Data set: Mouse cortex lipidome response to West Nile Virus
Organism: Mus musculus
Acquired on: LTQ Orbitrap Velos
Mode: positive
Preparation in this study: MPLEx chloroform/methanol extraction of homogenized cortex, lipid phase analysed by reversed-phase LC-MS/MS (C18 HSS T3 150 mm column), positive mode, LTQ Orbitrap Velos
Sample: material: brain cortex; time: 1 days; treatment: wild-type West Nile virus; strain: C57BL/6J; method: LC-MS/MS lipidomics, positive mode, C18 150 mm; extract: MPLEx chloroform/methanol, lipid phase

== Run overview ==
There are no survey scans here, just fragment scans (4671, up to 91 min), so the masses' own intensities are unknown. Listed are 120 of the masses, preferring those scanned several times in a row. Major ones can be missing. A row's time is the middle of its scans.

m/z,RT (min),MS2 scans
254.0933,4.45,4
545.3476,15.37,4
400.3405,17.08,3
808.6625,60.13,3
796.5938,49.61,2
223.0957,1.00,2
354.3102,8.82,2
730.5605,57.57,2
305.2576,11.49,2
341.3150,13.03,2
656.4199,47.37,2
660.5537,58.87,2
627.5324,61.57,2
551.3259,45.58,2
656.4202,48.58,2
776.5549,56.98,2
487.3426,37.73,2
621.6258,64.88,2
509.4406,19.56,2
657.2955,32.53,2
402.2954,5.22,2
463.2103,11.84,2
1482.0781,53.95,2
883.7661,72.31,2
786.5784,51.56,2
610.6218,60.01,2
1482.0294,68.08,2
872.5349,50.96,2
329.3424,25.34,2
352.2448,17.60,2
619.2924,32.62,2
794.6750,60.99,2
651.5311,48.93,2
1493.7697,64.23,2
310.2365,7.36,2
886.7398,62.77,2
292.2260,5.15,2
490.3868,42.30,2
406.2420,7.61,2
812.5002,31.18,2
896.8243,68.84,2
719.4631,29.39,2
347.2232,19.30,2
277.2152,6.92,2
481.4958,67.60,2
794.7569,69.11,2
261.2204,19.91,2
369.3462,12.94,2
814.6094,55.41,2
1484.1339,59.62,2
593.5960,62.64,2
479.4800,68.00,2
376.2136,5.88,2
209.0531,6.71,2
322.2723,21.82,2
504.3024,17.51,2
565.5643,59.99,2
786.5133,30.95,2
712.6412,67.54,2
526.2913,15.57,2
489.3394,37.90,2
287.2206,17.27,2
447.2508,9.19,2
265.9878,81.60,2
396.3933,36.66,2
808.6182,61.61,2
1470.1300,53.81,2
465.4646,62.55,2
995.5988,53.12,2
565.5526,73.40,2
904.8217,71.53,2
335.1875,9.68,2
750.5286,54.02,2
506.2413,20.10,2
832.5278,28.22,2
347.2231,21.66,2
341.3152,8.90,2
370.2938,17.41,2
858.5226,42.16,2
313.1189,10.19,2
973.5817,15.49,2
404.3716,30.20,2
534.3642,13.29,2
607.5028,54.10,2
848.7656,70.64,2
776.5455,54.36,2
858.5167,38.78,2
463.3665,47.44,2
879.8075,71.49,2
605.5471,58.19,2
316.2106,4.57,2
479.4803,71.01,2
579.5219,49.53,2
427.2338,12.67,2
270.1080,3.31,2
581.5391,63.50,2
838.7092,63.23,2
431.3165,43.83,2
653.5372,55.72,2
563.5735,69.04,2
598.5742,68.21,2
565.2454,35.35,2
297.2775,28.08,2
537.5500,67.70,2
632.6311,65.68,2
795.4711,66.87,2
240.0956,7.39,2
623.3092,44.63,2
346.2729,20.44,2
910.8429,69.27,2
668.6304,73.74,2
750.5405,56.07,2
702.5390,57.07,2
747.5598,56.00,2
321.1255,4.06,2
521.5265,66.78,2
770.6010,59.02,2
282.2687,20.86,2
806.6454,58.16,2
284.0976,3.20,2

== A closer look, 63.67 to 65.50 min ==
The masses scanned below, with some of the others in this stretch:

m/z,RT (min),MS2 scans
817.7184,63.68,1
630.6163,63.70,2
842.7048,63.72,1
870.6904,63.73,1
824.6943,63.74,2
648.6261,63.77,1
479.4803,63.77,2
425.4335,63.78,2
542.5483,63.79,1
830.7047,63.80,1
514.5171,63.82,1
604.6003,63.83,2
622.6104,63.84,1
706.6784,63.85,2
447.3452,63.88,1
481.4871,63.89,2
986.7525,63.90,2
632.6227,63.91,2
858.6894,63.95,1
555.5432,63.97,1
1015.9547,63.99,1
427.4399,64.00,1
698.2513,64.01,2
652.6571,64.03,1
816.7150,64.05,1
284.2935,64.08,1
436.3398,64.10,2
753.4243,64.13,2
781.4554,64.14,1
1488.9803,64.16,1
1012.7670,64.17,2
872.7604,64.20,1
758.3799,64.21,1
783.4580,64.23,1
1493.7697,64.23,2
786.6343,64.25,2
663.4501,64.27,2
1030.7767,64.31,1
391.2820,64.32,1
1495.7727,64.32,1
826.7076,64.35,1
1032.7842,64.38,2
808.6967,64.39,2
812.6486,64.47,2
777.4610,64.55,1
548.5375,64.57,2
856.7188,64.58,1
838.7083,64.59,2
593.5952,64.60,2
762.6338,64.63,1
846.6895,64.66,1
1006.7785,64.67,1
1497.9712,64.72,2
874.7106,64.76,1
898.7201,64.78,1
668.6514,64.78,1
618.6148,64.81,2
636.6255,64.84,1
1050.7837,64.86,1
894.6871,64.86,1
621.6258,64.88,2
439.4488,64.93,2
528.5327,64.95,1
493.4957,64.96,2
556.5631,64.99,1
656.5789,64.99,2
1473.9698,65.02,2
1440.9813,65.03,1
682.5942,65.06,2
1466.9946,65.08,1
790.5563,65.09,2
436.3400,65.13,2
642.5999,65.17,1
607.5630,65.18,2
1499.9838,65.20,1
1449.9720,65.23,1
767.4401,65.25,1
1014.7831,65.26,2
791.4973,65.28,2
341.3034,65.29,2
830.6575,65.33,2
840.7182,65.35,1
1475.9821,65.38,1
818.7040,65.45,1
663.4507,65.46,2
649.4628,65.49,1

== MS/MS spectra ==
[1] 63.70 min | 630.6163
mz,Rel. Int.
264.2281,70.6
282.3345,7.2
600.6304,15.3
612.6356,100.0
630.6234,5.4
Composition C42H80NO2+; not identified further. A better scan would help confirm this. Some main peaks are unassigned, so the spectrum may be mixed.

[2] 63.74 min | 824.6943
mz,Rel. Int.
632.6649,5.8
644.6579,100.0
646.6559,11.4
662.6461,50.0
Composition C49H94NO8+; not identified further. A better scan would help confirm this.

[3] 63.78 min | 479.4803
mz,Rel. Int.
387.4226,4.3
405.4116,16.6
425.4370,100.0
Ion formula probably C32H63O2+. A better scan would help confirm this.

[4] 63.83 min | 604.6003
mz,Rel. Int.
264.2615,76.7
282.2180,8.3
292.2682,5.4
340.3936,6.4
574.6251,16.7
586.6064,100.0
Ion formula probably C40H78NO2+. Some main peaks are unassigned, so the spectrum may be mixed.

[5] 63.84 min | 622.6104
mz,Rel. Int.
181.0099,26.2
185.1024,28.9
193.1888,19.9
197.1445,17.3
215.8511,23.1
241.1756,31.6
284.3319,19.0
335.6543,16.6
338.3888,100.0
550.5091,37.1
Ion formula probably C40H80NO3+.

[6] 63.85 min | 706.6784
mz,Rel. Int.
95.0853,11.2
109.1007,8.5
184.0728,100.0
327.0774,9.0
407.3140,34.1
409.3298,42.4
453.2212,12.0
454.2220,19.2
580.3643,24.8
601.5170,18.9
Low-mass fragments fit 109.1007 C8H13+, 95.0853 C7H11+. No formula scored well. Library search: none.

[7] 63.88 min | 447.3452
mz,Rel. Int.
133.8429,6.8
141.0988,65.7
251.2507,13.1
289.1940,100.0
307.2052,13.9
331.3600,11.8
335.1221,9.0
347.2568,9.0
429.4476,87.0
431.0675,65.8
Ion formula probably C28H47O4+. A better scan would help confirm this. Some main peaks are unassigned, so the spectrum may be mixed.

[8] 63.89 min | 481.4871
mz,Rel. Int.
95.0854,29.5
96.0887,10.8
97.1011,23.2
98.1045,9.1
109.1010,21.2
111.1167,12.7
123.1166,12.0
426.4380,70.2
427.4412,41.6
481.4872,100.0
Low-mass fragments fit 123.1166 C9H15+, 111.1167 C8H15+, 109.1010 C8H13+, 97.1011 C7H13+, 95.0854 C7H11+. No formula scored well. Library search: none.

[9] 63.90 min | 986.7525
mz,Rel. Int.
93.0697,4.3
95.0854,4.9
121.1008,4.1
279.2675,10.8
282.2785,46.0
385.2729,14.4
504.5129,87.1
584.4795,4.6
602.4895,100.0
Ion formula probably C59H105NO8P+. Estimated probability 0.59.
Assigned peaks:
m/z 584.4795 C34H67NO4P+
m/z 504.5129 C34H66NO+
m/z 385.2729 C25H37O3+
m/z 282.2785 C18H36NO+
m/z 279.2675 C19H35O+
m/z 121.1008 C9H13+
m/z 95.0854 C7H11+
m/z 93.0697 C7H9+
Ranked candidates for C59H104NO8P [M+H]+:
CCC=CCC=CCC=CCC=CCC=CCC=CCCC(=O)OC(COC=CCCCCCCCCCCCCCC)COP(=O)(O)OCCNC(=O)CCCCCCCCCCCCCCC (41%)
none of these (59%)

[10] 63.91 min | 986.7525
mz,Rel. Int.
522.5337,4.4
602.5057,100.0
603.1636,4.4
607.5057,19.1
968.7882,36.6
Ion formula probably C59H105NO8P+. Estimated probability 0.61.
Ranked candidates for C59H104NO8P [M+H]+:
CCC=CCC=CCC=CCC=CCCCCCCC(=O)OC(COC=CCCCCCCC=CCC=CCCCCC)COP(=O)(O)OCCNC(=O)CCCCCCCCCCCCCCC (10%)
CCC=CCC=CCC=CCC=CCC=CCCCC(=O)OC(COC=CCCCCCCC=CCCCCCCCC)COP(=O)(O)OCCNC(=O)CCCCCCCCCCCCCCC (3%)
CCC=CCC=CCC=CCC=CCC=CCCCC(=O)OC(COC=CCCCCCCCCC=CCCCCCC)COP(=O)(O)OCCNC(=O)CCCCCCCCCCCCCCC (3%)
none of these (84%)

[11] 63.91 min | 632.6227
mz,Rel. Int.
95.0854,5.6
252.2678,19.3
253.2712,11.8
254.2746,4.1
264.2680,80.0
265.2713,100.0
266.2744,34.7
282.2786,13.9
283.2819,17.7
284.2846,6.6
Ion formula probably C42H80NO2+. The selected precursor is its M+2 isotope peak.

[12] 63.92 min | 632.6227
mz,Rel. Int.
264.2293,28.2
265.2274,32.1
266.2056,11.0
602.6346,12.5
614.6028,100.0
Ion formula probably C42H80NO2+. The selected precursor is its M+2 isotope peak.

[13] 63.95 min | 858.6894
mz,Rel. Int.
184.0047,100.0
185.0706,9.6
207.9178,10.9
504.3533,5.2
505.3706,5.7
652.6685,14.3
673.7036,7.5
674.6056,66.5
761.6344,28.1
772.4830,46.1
Ion formula probably C49H97NO8P+. A better scan would help confirm this.

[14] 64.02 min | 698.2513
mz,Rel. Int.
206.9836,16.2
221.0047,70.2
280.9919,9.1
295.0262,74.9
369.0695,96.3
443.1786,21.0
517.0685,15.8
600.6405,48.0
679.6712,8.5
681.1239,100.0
Reads as siloxane background ion. A better scan would help confirm this. Estimated probability 0.93.

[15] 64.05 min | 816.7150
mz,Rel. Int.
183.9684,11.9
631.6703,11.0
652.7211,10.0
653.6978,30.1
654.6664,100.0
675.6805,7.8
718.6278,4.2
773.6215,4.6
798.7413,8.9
Ion formula probably C48H96NO8+. The selected precursor is its M+2 isotope peak. Estimated probability 0.51.

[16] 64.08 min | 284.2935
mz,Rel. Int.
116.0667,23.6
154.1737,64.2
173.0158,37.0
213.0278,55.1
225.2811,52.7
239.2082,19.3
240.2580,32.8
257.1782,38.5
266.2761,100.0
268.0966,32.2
Ion formula probably C18H38NO+.

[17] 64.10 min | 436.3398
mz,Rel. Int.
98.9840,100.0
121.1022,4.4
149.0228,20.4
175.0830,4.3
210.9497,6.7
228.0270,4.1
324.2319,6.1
Ion formula probably C26H46NO4+. Some main peaks are unassigned, so the spectrum may be mixed.

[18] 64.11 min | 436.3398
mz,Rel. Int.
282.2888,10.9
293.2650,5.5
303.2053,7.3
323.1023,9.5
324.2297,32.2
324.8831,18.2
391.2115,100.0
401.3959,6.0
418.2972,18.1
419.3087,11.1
Ion formula probably C26H46NO4+. A better scan would help confirm this. Some main peaks are unassigned, so the spectrum may be mixed.

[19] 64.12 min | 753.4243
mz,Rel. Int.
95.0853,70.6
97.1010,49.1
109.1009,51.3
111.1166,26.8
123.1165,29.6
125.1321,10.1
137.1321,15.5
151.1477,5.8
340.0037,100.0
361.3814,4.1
Low-mass fragments fit 151.1477 C11H19+, 137.1321 C10H17+, 125.1321 C9H17+, 123.1165 C9H15+, 111.1166 C8H15+, 109.1009 C8H13+, 97.1010 C7H13+, 95.0853 C7H11+. No formula scored well. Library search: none.

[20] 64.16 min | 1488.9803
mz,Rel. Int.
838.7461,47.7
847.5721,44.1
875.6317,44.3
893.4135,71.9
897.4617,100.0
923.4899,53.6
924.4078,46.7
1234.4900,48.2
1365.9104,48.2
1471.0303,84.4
Ion formula probably C83H144NO17P2+. Some main peaks are unassigned, so the spectrum may be mixed.

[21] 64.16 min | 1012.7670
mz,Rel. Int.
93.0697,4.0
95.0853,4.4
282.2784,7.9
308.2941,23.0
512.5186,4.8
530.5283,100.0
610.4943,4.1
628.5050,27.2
Ion formula probably C61H107NO8P+. Another ion of the same compound would help confirm this. Some main peaks are unassigned, so the spectrum may be mixed.

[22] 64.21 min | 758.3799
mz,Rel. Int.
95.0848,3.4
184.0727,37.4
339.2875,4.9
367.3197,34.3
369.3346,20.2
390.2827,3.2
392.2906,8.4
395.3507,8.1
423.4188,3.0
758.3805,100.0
Low-mass fragments fit 95.0848 C7H11+. No formula scored well. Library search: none.

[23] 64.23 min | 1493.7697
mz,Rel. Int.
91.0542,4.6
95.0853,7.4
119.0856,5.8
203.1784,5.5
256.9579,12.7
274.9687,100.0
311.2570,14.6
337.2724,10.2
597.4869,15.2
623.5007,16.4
Low-mass fragments fit 119.0856 C9H11+, 95.0853 C7H11+. No formula scored well. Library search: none.

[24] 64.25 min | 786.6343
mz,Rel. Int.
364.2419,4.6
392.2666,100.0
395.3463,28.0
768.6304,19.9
Ion formula probably C45H89NO7P+. Estimated probability 0.71.

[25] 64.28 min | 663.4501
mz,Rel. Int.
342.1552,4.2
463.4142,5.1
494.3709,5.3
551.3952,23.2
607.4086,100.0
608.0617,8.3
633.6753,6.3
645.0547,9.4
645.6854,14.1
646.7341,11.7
Composition C42H64O4P+; not identified further. A better scan would help confirm this.

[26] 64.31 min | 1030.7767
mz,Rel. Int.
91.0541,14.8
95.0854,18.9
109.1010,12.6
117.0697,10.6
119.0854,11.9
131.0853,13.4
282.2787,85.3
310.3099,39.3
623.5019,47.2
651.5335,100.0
Ion formula probably C61H109NO9P+. A better scan would help confirm this. Estimated probability 0.70.
Assigned peaks:
m/z 310.3099 C20H40NO+
m/z 282.2787 C18H36NO+
m/z 131.0853 C10H11+
m/z 119.0854 C9H11+
m/z 117.0697 C9H9+
m/z 109.1010 C8H13+
m/z 95.0854 C7H11+
m/z 91.0541 C7H7+
Ranked candidates for C61H108NO9P [M+H]+:
CCC=CCC=CCC=CCCCCCCCCCC(=O)OCC(COP(=O)(O)OCCNC(=O)CCCCCCCCCCCCCCC)OC(=O)CCCCCCCCCC=CCC=CCC=CCC (6%)
CCC=CCC=CCC=CCC=CCC=CCC=CCCCCCCCCCCCCCCCCC(=O)OCC(COP(=O)(O)OCCNC(=O)CCCCCCCCCCCCCCC)OC(=O)CCC (3%)
CCC=CCC=CCC=CCCCCCCCCCC(=O)OC(COC(=O)CCCCCCC=CCC=CCC=CCCCCC)COP(=O)(O)OCCNC(=O)CCCCCCCCCCCCCCC (3%)
none of these (88%)

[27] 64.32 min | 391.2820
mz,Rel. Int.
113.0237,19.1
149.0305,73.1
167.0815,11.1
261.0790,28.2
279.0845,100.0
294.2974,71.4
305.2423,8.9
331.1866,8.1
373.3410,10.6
Low-mass fragments fit 167.0815 C8H11N2O2+, 113.0237 C5H5O3+. No formula scored well. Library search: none.

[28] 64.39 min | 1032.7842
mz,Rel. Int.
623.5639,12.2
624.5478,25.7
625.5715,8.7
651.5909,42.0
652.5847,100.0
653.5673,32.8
Ion formula probably C61H109NO9P+. The selected precursor is its M+2 isotope peak. Estimated probability 0.63.

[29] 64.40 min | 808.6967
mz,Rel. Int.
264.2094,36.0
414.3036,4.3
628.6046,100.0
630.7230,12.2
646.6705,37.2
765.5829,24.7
Composition C49H94NO7+; not identified further. A better scan would help confirm this.

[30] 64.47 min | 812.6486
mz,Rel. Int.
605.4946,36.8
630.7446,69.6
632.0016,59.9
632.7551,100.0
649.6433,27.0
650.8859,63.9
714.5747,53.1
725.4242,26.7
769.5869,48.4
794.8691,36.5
Composition C47H91NO7P+; not identified further. A better scan would help confirm this.

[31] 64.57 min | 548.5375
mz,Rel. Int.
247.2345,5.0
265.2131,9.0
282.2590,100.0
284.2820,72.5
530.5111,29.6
Composition C36H70NO2+; not identified further. A better scan would help confirm this. Some main peaks are unassigned, so the spectrum may be mixed.

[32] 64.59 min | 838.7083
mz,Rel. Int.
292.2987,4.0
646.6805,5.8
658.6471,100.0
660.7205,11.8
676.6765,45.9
Likely formula C50H95NO8 ([M+H]+, ion C50H96NO8+). Estimated probability 0.80. Class: Sphingolipids.
Assigned peaks:
m/z 676.6765 C48H86N+
m/z 658.6471 C44H84NO2+
m/z 292.2987 C20H38N+

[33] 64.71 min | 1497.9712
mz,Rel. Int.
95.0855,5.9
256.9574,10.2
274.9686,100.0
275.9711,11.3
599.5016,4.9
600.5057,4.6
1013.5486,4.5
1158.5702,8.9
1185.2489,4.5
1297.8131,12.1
Ion formula probably C83H144NaO17P2+. Estimated probability 0.53.
Assigned peaks:
m/z 274.9686 C3H10NaO9P2+
m/z 256.9574 C3H8NaO8P2+
m/z 95.0855 C7H11+

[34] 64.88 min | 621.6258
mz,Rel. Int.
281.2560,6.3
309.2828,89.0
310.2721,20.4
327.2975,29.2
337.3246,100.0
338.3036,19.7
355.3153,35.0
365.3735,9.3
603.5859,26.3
Composition C40H81N2O2+; not identified further. A better scan would help confirm this.

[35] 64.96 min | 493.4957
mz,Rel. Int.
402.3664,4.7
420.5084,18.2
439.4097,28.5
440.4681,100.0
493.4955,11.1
Ion formula probably C33H65O2+. Another ion of the same compound would help confirm this. Some main peaks are unassigned, so the spectrum may be mixed.

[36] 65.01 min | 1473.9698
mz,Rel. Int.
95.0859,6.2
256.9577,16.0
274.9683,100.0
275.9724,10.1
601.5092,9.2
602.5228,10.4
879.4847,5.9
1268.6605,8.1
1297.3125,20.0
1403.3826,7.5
A weak lead: CL 72:7, C81H144O17P2, [M+Na]+. A better scan would help confirm this. Estimated probability 0.54.
Assigned peaks:
m/z 274.9683 C3H10NaO9P2+
m/z 256.9577 C3H8NaO8P2+
m/z 95.0859 C7H11+

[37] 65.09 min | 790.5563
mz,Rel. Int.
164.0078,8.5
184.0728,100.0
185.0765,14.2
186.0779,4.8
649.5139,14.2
Likely formula C42H80NO10P ([M+H]+, ion C42H81NO10P+). Estimated probability 0.87. Class: Glycerophospholipids. A better scan would help confirm this.
Assigned peaks:
m/z 649.5139 C36H74O7P+
m/z 184.0728 C5H15NO4P+

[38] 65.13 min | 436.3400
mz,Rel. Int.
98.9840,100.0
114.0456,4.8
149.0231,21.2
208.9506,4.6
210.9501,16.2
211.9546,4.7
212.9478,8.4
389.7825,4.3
Ion formula probably C26H46NO4+. Some main peaks are unassigned, so the spectrum may be mixed.

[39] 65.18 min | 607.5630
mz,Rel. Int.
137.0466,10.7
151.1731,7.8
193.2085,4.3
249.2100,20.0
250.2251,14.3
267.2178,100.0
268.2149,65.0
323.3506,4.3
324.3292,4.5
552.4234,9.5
Composition C39H75O4+; not identified further. A better scan would help confirm this.

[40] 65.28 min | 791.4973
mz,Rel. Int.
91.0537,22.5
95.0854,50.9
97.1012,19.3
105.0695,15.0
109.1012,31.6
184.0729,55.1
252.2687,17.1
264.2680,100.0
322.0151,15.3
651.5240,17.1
Low-mass fragments fit 109.1012 C8H13+, 105.0695 C8H9+, 97.1012 C7H13+, 95.0854 C7H11+, 91.0537 C7H7+. No formula scored well. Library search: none.

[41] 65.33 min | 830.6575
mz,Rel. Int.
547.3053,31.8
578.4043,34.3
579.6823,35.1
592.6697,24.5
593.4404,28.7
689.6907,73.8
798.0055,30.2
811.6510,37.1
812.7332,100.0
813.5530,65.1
Composition C47H93NO8P+; not identified further. A better scan would help confirm this.

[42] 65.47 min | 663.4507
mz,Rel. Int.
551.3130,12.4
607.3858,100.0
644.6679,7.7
Composition C42H64O4P+; not identified further. A better scan would help confirm this.

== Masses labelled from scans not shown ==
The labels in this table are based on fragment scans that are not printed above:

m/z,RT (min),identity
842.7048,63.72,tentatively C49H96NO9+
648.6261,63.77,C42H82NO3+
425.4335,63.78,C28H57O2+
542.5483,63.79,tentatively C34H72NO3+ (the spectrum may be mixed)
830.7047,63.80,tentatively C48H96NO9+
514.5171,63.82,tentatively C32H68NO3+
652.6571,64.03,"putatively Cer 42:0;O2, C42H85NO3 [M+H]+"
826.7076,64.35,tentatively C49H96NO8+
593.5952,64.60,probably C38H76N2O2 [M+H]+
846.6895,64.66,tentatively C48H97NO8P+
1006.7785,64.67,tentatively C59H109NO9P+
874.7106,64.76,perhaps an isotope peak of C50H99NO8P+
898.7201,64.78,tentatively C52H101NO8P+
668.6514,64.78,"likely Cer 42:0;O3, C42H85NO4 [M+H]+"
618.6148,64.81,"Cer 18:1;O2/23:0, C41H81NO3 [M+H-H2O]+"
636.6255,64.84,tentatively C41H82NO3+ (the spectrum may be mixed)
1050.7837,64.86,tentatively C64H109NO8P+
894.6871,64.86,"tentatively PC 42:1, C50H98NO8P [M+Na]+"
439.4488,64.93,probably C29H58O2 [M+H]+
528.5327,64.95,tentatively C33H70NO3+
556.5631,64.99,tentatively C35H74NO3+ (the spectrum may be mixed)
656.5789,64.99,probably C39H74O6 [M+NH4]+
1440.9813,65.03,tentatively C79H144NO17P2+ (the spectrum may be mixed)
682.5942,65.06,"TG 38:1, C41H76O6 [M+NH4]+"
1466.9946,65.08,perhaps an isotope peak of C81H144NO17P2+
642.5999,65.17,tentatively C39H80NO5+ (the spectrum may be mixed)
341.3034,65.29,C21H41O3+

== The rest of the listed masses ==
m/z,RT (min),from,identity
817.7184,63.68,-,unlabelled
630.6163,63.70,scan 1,probably C42H80NO2+ (the spectrum may be mixed)
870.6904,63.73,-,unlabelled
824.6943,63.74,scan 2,probably C49H94NO8+
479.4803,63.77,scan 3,tentatively C32H63O2+
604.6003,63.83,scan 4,tentatively C40H78NO2+ (the spectrum may be mixed)
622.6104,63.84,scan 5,tentatively C40H80NO3+
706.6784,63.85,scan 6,unlabelled
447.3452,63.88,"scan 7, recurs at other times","tentatively C28H47O4+ (the spectrum may be mixed) (perhaps background, or a peak's tail)"
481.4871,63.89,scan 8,unlabelled
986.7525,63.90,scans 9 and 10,tentatively C59H105NO8P+
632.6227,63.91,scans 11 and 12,perhaps an isotope peak of C42H80NO2+
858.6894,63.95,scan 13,tentatively C49H97NO8P+
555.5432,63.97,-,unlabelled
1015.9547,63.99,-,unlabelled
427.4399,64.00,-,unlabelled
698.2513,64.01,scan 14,probably a siloxane background ion
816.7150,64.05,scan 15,perhaps an isotope peak of C48H96NO8+
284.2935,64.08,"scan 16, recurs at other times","tentatively C18H38NO+ (perhaps background, or a peak's tail)"
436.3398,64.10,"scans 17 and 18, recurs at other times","tentatively C26H46NO4+ (the spectrum may be mixed) (perhaps background, or a peak's tail)"
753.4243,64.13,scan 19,unlabelled
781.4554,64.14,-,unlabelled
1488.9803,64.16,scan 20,tentatively C83H144NO17P2+ (the spectrum may be mixed)
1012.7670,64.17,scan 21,tentatively C61H107NO8P+ (the spectrum may be mixed)
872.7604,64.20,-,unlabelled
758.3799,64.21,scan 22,unlabelled
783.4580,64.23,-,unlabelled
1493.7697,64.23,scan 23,unlabelled
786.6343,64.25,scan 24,tentatively C45H89NO7P+
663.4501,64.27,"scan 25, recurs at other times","probably C42H64O4P+ (perhaps background, or a peak's tail)"
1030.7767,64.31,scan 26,tentatively C61H109NO9P+
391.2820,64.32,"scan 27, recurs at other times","unlabelled (perhaps background, or a peak's tail)"
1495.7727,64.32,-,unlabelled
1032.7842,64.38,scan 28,perhaps an isotope peak of C61H109NO9P+
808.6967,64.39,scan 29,probably C49H94NO7+
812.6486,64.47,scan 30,probably C47H91NO7P+
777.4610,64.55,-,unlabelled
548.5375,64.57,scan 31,probably C36H70NO2+ (the spectrum may be mixed)
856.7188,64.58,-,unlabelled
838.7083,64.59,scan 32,probably C50H95NO8 [M+H]+
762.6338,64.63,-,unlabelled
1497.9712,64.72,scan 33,tentatively C83H144NaO17P2+
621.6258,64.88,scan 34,probably C40H81N2O2+
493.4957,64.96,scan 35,tentatively C33H65O2+ (the spectrum may be mixed)
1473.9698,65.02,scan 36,"tentatively CL 72:7, C81H144O17P2 [M+Na]+"
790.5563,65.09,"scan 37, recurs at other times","probably C42H80NO10P [M+H]+ (perhaps background, or a peak's tail)"
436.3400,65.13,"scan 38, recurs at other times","tentatively C26H46NO4+ (the spectrum may be mixed) (perhaps background, or a peak's tail)"
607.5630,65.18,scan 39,probably C39H75O4+
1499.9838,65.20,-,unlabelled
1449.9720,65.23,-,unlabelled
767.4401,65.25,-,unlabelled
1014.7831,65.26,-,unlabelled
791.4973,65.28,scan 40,unlabelled
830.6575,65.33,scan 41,probably C47H93NO8P+
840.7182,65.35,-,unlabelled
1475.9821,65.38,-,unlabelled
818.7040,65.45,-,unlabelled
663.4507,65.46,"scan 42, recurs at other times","probably C42H64O4P+ (perhaps background, or a peak's tail)"
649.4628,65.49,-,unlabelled